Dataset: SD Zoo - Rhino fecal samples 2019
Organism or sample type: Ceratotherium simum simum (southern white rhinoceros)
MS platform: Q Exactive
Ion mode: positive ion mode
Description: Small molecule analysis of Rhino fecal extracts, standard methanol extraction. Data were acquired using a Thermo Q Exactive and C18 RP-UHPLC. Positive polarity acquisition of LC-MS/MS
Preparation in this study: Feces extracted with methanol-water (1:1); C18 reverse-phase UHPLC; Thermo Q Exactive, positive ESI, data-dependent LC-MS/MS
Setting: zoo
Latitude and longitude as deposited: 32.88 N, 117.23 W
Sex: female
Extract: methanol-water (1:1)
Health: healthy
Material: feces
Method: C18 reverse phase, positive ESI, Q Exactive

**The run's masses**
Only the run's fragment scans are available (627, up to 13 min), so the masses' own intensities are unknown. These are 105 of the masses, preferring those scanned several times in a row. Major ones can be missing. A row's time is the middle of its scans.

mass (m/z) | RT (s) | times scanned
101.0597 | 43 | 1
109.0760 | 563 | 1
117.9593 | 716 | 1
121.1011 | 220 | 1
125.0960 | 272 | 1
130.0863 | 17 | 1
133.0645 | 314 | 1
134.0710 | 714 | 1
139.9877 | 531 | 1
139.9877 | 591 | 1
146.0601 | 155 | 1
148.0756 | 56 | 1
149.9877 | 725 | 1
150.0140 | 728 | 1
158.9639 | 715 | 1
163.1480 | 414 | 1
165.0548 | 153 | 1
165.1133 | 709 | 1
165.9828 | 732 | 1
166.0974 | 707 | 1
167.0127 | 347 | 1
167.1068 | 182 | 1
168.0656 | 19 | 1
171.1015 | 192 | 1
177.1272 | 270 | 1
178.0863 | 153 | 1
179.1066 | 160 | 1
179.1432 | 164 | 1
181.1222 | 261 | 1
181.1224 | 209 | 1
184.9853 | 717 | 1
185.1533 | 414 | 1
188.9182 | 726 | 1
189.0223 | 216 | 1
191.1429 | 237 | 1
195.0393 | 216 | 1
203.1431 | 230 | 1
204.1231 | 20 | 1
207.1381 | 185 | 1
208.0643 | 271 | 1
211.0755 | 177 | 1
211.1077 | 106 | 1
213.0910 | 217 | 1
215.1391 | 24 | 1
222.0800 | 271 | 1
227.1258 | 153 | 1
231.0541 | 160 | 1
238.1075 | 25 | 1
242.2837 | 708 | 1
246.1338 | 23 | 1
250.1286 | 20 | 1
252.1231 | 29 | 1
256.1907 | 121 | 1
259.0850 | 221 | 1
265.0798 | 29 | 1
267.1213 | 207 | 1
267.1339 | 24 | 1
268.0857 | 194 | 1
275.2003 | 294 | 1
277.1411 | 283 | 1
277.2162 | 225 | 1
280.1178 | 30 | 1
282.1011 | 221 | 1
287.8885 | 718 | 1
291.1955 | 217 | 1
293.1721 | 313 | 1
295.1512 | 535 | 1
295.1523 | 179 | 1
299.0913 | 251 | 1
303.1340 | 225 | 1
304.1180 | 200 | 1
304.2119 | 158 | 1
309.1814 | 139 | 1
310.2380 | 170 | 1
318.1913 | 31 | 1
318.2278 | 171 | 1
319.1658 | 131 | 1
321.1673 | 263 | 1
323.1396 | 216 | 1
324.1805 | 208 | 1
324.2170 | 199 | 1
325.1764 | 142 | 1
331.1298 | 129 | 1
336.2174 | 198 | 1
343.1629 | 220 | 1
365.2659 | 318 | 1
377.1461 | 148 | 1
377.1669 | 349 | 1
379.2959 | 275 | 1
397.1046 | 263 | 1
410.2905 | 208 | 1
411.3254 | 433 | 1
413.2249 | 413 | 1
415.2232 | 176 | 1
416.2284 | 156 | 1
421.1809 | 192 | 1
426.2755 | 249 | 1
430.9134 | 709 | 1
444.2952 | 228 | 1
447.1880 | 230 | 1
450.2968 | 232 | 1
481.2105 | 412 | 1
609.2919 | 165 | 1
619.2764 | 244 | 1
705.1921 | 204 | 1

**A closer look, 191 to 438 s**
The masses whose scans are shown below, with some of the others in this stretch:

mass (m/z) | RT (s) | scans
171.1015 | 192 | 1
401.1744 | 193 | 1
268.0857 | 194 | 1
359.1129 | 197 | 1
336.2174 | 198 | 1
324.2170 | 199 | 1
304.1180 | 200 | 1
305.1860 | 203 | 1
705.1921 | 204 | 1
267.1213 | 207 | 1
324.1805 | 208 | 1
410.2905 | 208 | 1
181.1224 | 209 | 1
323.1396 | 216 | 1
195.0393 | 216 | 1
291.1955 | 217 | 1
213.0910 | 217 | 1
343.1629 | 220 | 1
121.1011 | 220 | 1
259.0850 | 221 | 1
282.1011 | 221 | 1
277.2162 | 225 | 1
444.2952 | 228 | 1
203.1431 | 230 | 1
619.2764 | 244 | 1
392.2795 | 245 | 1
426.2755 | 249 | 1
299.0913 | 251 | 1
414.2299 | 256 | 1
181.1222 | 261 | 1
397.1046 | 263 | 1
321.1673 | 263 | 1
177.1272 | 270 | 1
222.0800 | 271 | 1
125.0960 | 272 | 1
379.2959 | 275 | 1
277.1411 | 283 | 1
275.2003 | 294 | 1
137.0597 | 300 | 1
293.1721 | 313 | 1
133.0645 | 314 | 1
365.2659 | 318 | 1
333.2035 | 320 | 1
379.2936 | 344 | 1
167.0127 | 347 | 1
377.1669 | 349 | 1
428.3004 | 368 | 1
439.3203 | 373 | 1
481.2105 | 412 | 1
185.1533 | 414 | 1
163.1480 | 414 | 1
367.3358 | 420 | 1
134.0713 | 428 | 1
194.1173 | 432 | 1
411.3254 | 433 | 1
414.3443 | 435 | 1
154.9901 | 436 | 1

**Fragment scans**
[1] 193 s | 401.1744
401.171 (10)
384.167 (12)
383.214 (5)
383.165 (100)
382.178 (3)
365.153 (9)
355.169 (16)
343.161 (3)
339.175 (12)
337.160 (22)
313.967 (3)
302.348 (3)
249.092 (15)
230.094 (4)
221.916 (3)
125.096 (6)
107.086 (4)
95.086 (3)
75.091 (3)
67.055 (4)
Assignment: Precursor ion composition C26H25O4+; no structure assigned.
Peak formulas, by exact mass:
  125.096: C8H13O+
  249.092: C17H13O2+
  337.160: C25H21O+ (loss of CH2O2 + H2O)
  339.175: C25H23O+ (loss of CH2O3)
  355.169: C25H23O2+ (loss of CH2O2)
  365.153: C26H21O2+ (loss of 2 H2O)
  383.165: C26H23O3+ (loss of H2O)
  401.171: C26H25O4+ (precursor)

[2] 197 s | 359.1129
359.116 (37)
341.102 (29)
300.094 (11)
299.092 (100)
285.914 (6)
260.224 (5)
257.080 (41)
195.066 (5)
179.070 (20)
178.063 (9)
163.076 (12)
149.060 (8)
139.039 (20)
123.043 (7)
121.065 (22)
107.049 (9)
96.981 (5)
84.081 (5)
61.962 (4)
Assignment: Best ion formula, uncertain: C19H19O7+.
Peak formulas, by exact mass:
  107.049: C7H7O+
  121.065: C8H9O+
  139.039: C7H7O3+
  149.060: C9H9O2+
  163.076: C10H11O2+
  179.070: C10H11O3+
  195.066: C10H11O4+
  257.080: C15H13O4+
  299.092: C17H15O5+ (loss of C2H4O2)
  341.102: C19H17O6+ (loss of H2O)
  359.116: C19H19O7+ (precursor)

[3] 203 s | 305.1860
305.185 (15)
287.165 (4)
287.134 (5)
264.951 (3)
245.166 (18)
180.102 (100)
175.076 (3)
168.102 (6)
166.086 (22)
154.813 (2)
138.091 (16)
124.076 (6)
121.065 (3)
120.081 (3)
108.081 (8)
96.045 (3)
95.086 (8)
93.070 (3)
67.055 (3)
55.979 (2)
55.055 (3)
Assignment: Ion formula C17H25N2O3+; adduct and structure open.
Peak formulas, by exact mass:
  95.086: C7H11+
  108.081: C7H10N+
  124.076: C7H10NO+
  138.091: C8H12NO+
  166.086: C9H12NO2+
  168.102: C9H14NO2+
  180.102: C10H14NO2+
  245.166: C15H21N2O+ (loss of C2H4O2)
  305.185: C17H25N2O3+ (precursor)

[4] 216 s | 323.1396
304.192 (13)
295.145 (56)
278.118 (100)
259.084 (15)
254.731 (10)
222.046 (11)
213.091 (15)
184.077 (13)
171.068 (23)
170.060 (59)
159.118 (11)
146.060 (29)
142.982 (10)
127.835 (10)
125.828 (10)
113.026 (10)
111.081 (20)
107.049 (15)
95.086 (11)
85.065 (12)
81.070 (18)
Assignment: Mass differences fit CO to 295.145, CH3NO to 278.118. By mass alone: 111.081 C7H11O+, 107.049 C7H7O+, 95.086 C7H11+, 85.065 C5H9O+, 81.070 C6H9+. Tentative formulas, best first: C19H19N2O3+ 0.23.

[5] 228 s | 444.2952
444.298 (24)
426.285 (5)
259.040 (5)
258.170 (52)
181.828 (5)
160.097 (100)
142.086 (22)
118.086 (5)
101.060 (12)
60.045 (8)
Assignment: Best ion formula, uncertain: C23H42NO7+.
Peak formulas, by exact mass:
  60.045: C2H6NO+
  101.060: C5H9O2+
  118.086: C5H12NO2+
  142.086: C7H12NO2+
  160.097: C7H14NO3+
  258.170: C13H24NO4+
  426.285: C23H40NO6+ (loss of H2O)
  444.298: C23H42NO7+ (precursor)

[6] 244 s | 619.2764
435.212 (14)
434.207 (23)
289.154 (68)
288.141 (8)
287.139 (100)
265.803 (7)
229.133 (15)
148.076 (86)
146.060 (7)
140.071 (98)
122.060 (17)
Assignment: C33H39N4O8+; most likely C33H38N4O8 as [M+H]+. No structure assigned.
Peak formulas, by exact mass:
  122.060: C7H8NO+
  140.071: C7H10NO2+
  146.060: C9H8NO+
  148.076: C9H10NO+
  229.133: C14H17N2O+
  287.139: C16H19N2O3+
  289.154: C16H21N2O3+
  434.207: C25H28N3O4+
  435.212: C22H31N2O7+
Candidates for C33H38N4O8 [M+H]+, with the chance of each:
  C=CC1=C(C)C(Cc2[nH]c(C3c4[nH]c(CC5NC(=O)C(C)=C5CCO)c(C)c4C(=O)C3C(=O)O)c(CCC(=O)O)c2C)NC1=O (in silico), p=0.19
  not listed, p=0.81

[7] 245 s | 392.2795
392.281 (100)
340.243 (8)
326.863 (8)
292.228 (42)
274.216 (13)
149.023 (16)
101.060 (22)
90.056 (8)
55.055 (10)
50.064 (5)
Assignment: Best ion formula, uncertain: C23H38NO4+.
Peak formulas, by exact mass:
  55.055: C4H7+
  90.056: C3H8NO2+
  101.060: C5H9O2+
  149.023: C8H5O3+
  274.216: C18H28NO+
  292.228: C18H30NO2+
  392.281: C23H38NO4+ (precursor)

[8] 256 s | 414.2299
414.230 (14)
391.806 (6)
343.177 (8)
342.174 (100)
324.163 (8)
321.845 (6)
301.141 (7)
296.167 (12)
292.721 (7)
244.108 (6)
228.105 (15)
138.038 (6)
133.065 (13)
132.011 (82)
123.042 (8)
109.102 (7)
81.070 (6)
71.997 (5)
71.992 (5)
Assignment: Ion formula C21H36NO5S+; adduct and structure open.
Peak formulas, by exact mass:
  81.070: C6H9+
  109.102: C8H13+
  132.011: C4H6NO2S+
  133.065: C9H9O+
  138.038: C7H8NS+
  228.105: C11H18NO2S+
  324.163: C17H26NO3S+ (loss of C4H10O2)
  342.174: C17H28NO4S+ (loss of C4H8O)
  414.230: C21H36NO5S+ (precursor)

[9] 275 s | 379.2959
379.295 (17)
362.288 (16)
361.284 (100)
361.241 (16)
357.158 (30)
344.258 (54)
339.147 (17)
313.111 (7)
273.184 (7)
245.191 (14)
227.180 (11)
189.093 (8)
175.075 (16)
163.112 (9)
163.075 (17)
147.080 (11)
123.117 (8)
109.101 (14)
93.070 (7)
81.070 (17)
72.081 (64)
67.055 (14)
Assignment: C22H39N2O3+; most likely C22H38N2O3 as [M+H]+. No structure assigned.
Peak formulas, by exact mass:
  67.055: C5H7+
  72.081: C4H10N+
  81.070: C6H9+
  93.070: C7H9+
  109.101: C8H13+
  123.117: C9H15+
  147.080: C10H11O+
  163.075: C10H11O2+
  163.112: C11H15O+
  175.075: C11H11O2+
  245.191: C17H25O+
  344.258: C22H34NO2+ (loss of H2O + NH3)
  361.284: C22H37N2O2+ (loss of H2O)
  379.295: C22H39N2O3+ (precursor)

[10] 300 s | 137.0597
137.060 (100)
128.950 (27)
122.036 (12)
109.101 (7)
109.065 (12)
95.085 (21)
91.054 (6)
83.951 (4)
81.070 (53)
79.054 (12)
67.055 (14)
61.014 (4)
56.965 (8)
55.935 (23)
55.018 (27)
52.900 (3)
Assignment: Ion formula C8H9O2+; adduct and structure open.
Peak formulas, by exact mass:
  55.018: C3H3O+ (loss of C5H6O)
  67.055: C5H7+ (loss of C3H2O2)
  79.054: C6H7+ (loss of C2H2O2)
  81.070: C6H9+ (loss of C2O2)
  91.054: C7H7+ (loss of CH2O2)
  109.065: C7H9O+ (loss of CO)
  122.036: C7H6O2+•
  137.060: C8H9O2+ (precursor)

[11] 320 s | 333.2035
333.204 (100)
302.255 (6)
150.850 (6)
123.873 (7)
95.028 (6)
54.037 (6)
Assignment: Best ion formula, uncertain: C18H30NaO4+. A better scan would help confirm this.

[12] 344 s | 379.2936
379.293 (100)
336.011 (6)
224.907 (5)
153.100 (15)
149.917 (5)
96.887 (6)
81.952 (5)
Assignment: Best ion formula, uncertain: C20H40N2NaO3+. A better scan would help confirm this.

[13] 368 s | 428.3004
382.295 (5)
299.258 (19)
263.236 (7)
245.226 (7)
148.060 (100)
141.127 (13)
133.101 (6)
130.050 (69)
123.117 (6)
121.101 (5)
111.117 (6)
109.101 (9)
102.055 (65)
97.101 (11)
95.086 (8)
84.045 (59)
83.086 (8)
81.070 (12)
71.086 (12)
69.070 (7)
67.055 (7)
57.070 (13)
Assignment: C23H42NO6+; most likely C23H41NO6 as [M+H]+. No structure assigned.
Peak formulas, by exact mass:
  57.070: C4H9+
  67.055: C5H7+
  69.070: C5H9+
  71.086: C5H11+
  81.070: C6H9+
  83.086: C6H11+
  84.045: C4H6NO+
  95.086: C7H11+
  97.101: C7H13+
  102.055: C4H8NO2+
  109.101: C8H13+
  111.117: C8H15+
  121.101: C9H13+
  123.117: C9H15+
  130.050: C5H8NO3+
  133.101: C10H13+
  141.127: C9H17O+
  148.060: C5H10NO4+
  245.226: C18H29+
  263.236: C18H31O+
  299.258: C18H35O3+
  382.295: C22H40NO4+ (loss of CH2O2)

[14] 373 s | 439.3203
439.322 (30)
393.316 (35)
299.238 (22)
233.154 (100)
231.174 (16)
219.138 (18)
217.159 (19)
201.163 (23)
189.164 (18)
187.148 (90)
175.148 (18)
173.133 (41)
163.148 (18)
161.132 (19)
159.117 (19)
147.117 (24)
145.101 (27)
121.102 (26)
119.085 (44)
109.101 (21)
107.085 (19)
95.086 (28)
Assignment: Ion formula C29H43O3+; adduct and structure open.
Peak formulas, by exact mass:
  95.086: C7H11+
  107.085: C8H11+
  109.101: C8H13+
  119.085: C9H11+
  121.102: C9H13+
  145.101: C11H13+
  147.117: C11H15+
  159.117: C12H15+
  161.132: C12H17+
  163.148: C12H19+
  173.133: C13H17+
  175.148: C13H19+
  187.148: C14H19+
  189.164: C14H21+
  201.163: C15H21+
  217.159: C15H21O+
  219.138: C14H19O2+
  231.174: C16H23O+
  233.154: C15H21O2+
  299.238: C21H31O+
  393.316: C28H41O+ (loss of CH2O2)
  439.322: C29H43O3+ (precursor)

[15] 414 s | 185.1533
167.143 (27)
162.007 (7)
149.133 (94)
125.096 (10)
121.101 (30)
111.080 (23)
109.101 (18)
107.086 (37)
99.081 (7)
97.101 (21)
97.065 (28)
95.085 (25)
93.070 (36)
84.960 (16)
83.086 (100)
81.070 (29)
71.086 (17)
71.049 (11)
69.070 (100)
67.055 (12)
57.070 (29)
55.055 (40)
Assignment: [M+H]+ of C11H20O2; probably delta-Undecalactone, CCCCCCC1CCCC(=O)O1 or a near isomer.
Peak formulas, by exact mass:
  55.055: C4H7+
  57.070: C4H9+
  67.055: C5H7+
  69.070: C5H9+
  71.049: C4H7O+
  71.086: C5H11+
  81.070: C6H9+
  83.086: C6H11+
  93.070: C7H9+
  95.085: C7H11+ (loss of C4H10O2)
  97.065: C6H9O+ (loss of C5H12O)
  97.101: C7H13+ (loss of C4H8O2)
  99.081: C6H11O+ (loss of C5H10O)
  107.086: C8H11+
  109.101: C8H13+ (loss of C3H8O2)
  111.080: C7H11O+ (loss of C4H10O)
  121.101: C9H13+
  125.096: C8H13O+ (loss of C3H8O)
  149.133: C11H17+ (loss of 2 H2O)
  167.143: C11H19O+ (loss of H2O)
Candidates, with the chance of each:
  delta-Undecalactone, CCCCCCC1CCCC(=O)O1 as [M+H]+, p=0.16
  11-hydroxyundecanoic acid, O=C(O)CCCCCCCCCCO as [M+H-H2O]+, p=0.06
  CCCCCCC1(C)CCC(=O)O1 as [M+H]+, p=0.04
  not listed, p=0.74

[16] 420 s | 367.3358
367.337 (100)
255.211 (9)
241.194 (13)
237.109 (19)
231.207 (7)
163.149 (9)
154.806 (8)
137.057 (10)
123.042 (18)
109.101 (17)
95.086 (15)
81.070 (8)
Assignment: Best ion formula, uncertain: C27H43+. A better scan would help confirm this.

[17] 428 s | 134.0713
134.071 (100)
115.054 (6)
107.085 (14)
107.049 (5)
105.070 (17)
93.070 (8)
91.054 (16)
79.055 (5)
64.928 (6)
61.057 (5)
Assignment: C7H8N3+; most likely C7H7N3 as [M+H]+. No structure assigned.

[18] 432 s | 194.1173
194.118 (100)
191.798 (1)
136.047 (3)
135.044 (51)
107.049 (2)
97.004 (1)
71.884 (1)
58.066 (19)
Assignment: [M]+ of C11H16NO2; best candidate, uncertain: (4-carboxyphenyl)methyl-trimethylazanium, C[N+](C)(C)Cc1ccc(C(=O)O)cc1.
Peak formulas, by exact mass:
  58.066: C3H8N+
  107.049: C7H7O+ (loss of C4H9NO)
  135.044: C8H7O2+ (loss of C3H9N)
  194.118: C11H16NO2+ (precursor)
Candidates for C11H16NO2 [M]+, with the chance of each:
  (4-carboxyphenyl)methyl-trimethylazanium, C[N+](C)(C)Cc1ccc(C(=O)O)cc1, p=0.58
  (3-carboxyphenyl)methyl-trimethylazanium, C[N+](C)(C)Cc1cccc(C(=O)O)c1, p=0.06
  not listed, p=0.36

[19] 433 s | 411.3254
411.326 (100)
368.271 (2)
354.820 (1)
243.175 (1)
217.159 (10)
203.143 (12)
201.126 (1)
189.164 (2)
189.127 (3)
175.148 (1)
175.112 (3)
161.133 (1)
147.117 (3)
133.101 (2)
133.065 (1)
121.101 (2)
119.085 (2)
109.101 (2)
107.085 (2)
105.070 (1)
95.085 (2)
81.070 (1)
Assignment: Ion formula C28H43O2+; adduct and structure open.
Peak formulas, by exact mass:
  81.070: C6H9+
  95.085: C7H11+
  105.070: C8H9+
  107.085: C8H11+
  109.101: C8H13+
  119.085: C9H11+
  121.101: C9H13+
  133.065: C9H9O+
  133.101: C10H13+
  147.117: C11H15+
  161.133: C12H17+
  175.112: C12H15O+
  175.148: C13H19+
  189.127: C13H17O+
  189.164: C14H21+
  203.143: C14H19O+
  217.159: C15H21O+
  243.175: C17H23O+
  368.271: C25H36O2+•
  411.326: C28H43O2+ (precursor)

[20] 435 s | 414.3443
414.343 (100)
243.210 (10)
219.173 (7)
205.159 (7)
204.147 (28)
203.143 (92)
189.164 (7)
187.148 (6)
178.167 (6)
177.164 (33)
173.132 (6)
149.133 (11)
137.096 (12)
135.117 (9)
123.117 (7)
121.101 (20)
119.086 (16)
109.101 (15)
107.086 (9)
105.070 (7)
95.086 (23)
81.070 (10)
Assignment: By mass alone: 173.132 C13H17+, 149.133 C11H17+, 137.096 C9H13O+, 135.117 C10H15+, 123.117 C9H15+, 121.101 C9H13+, 119.086 C9H11+, 109.101 C8H13+, 107.086 C8H11+, 105.070 C8H9+, 95.086 C7H11+, 81.070 C6H9+.

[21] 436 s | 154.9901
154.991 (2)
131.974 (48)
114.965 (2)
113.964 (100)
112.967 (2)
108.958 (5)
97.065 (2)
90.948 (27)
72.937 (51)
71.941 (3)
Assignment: Reads as inorganic or metal-containing ion.

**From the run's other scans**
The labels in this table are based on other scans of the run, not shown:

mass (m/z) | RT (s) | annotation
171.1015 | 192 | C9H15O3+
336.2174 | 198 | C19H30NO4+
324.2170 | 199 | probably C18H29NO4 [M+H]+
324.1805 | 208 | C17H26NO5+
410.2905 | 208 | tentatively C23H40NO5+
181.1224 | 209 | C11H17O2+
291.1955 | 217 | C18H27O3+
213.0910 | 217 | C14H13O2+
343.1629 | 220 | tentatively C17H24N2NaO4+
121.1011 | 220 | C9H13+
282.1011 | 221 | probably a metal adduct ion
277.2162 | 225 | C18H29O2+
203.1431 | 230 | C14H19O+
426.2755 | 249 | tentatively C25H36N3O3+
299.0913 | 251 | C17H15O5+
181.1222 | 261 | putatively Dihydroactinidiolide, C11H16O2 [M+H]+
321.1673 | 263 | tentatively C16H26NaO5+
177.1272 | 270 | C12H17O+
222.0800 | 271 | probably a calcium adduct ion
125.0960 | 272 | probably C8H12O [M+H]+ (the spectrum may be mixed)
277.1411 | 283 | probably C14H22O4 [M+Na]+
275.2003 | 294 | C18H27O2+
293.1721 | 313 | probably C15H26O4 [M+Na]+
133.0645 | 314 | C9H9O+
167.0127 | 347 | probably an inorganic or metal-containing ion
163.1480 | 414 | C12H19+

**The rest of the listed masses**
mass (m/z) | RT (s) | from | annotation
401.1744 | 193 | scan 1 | C26H25O4+
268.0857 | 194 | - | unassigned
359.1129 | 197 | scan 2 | tentatively C19H19O7+
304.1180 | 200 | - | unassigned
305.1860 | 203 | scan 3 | C17H25N2O3+
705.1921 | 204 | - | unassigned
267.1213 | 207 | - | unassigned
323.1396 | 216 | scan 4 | unassigned
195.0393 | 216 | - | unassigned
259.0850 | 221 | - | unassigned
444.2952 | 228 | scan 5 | tentatively C23H42NO7+
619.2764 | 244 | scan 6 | probably C33H38N4O8 [M+H]+
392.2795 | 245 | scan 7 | tentatively C23H38NO4+
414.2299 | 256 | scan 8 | C21H36NO5S+
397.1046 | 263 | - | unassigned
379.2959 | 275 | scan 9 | probably C22H38N2O3 [M+H]+
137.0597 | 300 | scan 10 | C8H9O2+
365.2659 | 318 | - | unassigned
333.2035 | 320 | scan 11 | tentatively C18H30NaO4+
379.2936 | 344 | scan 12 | tentatively C20H40N2NaO3+
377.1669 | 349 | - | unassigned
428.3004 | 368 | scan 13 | probably C23H41NO6 [M+H]+
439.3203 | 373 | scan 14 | C29H43O3+
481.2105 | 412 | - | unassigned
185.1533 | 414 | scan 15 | likely delta-Undecalactone or an isomer, C11H20O2 [M+H]+
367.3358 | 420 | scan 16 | tentatively C27H43+
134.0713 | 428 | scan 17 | probably C7H7N3 [M+H]+
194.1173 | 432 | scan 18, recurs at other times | tentatively (4-carboxyphenyl)methyl-trimethylazanium, C11H16NO2 [M]+, usually a lab contaminant (perhaps background, or a peak's tail)
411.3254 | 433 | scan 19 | C28H43O2+
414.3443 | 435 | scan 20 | unassigned
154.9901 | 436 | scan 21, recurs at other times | probably an inorganic or metal-containing ion (perhaps background, or a peak's tail)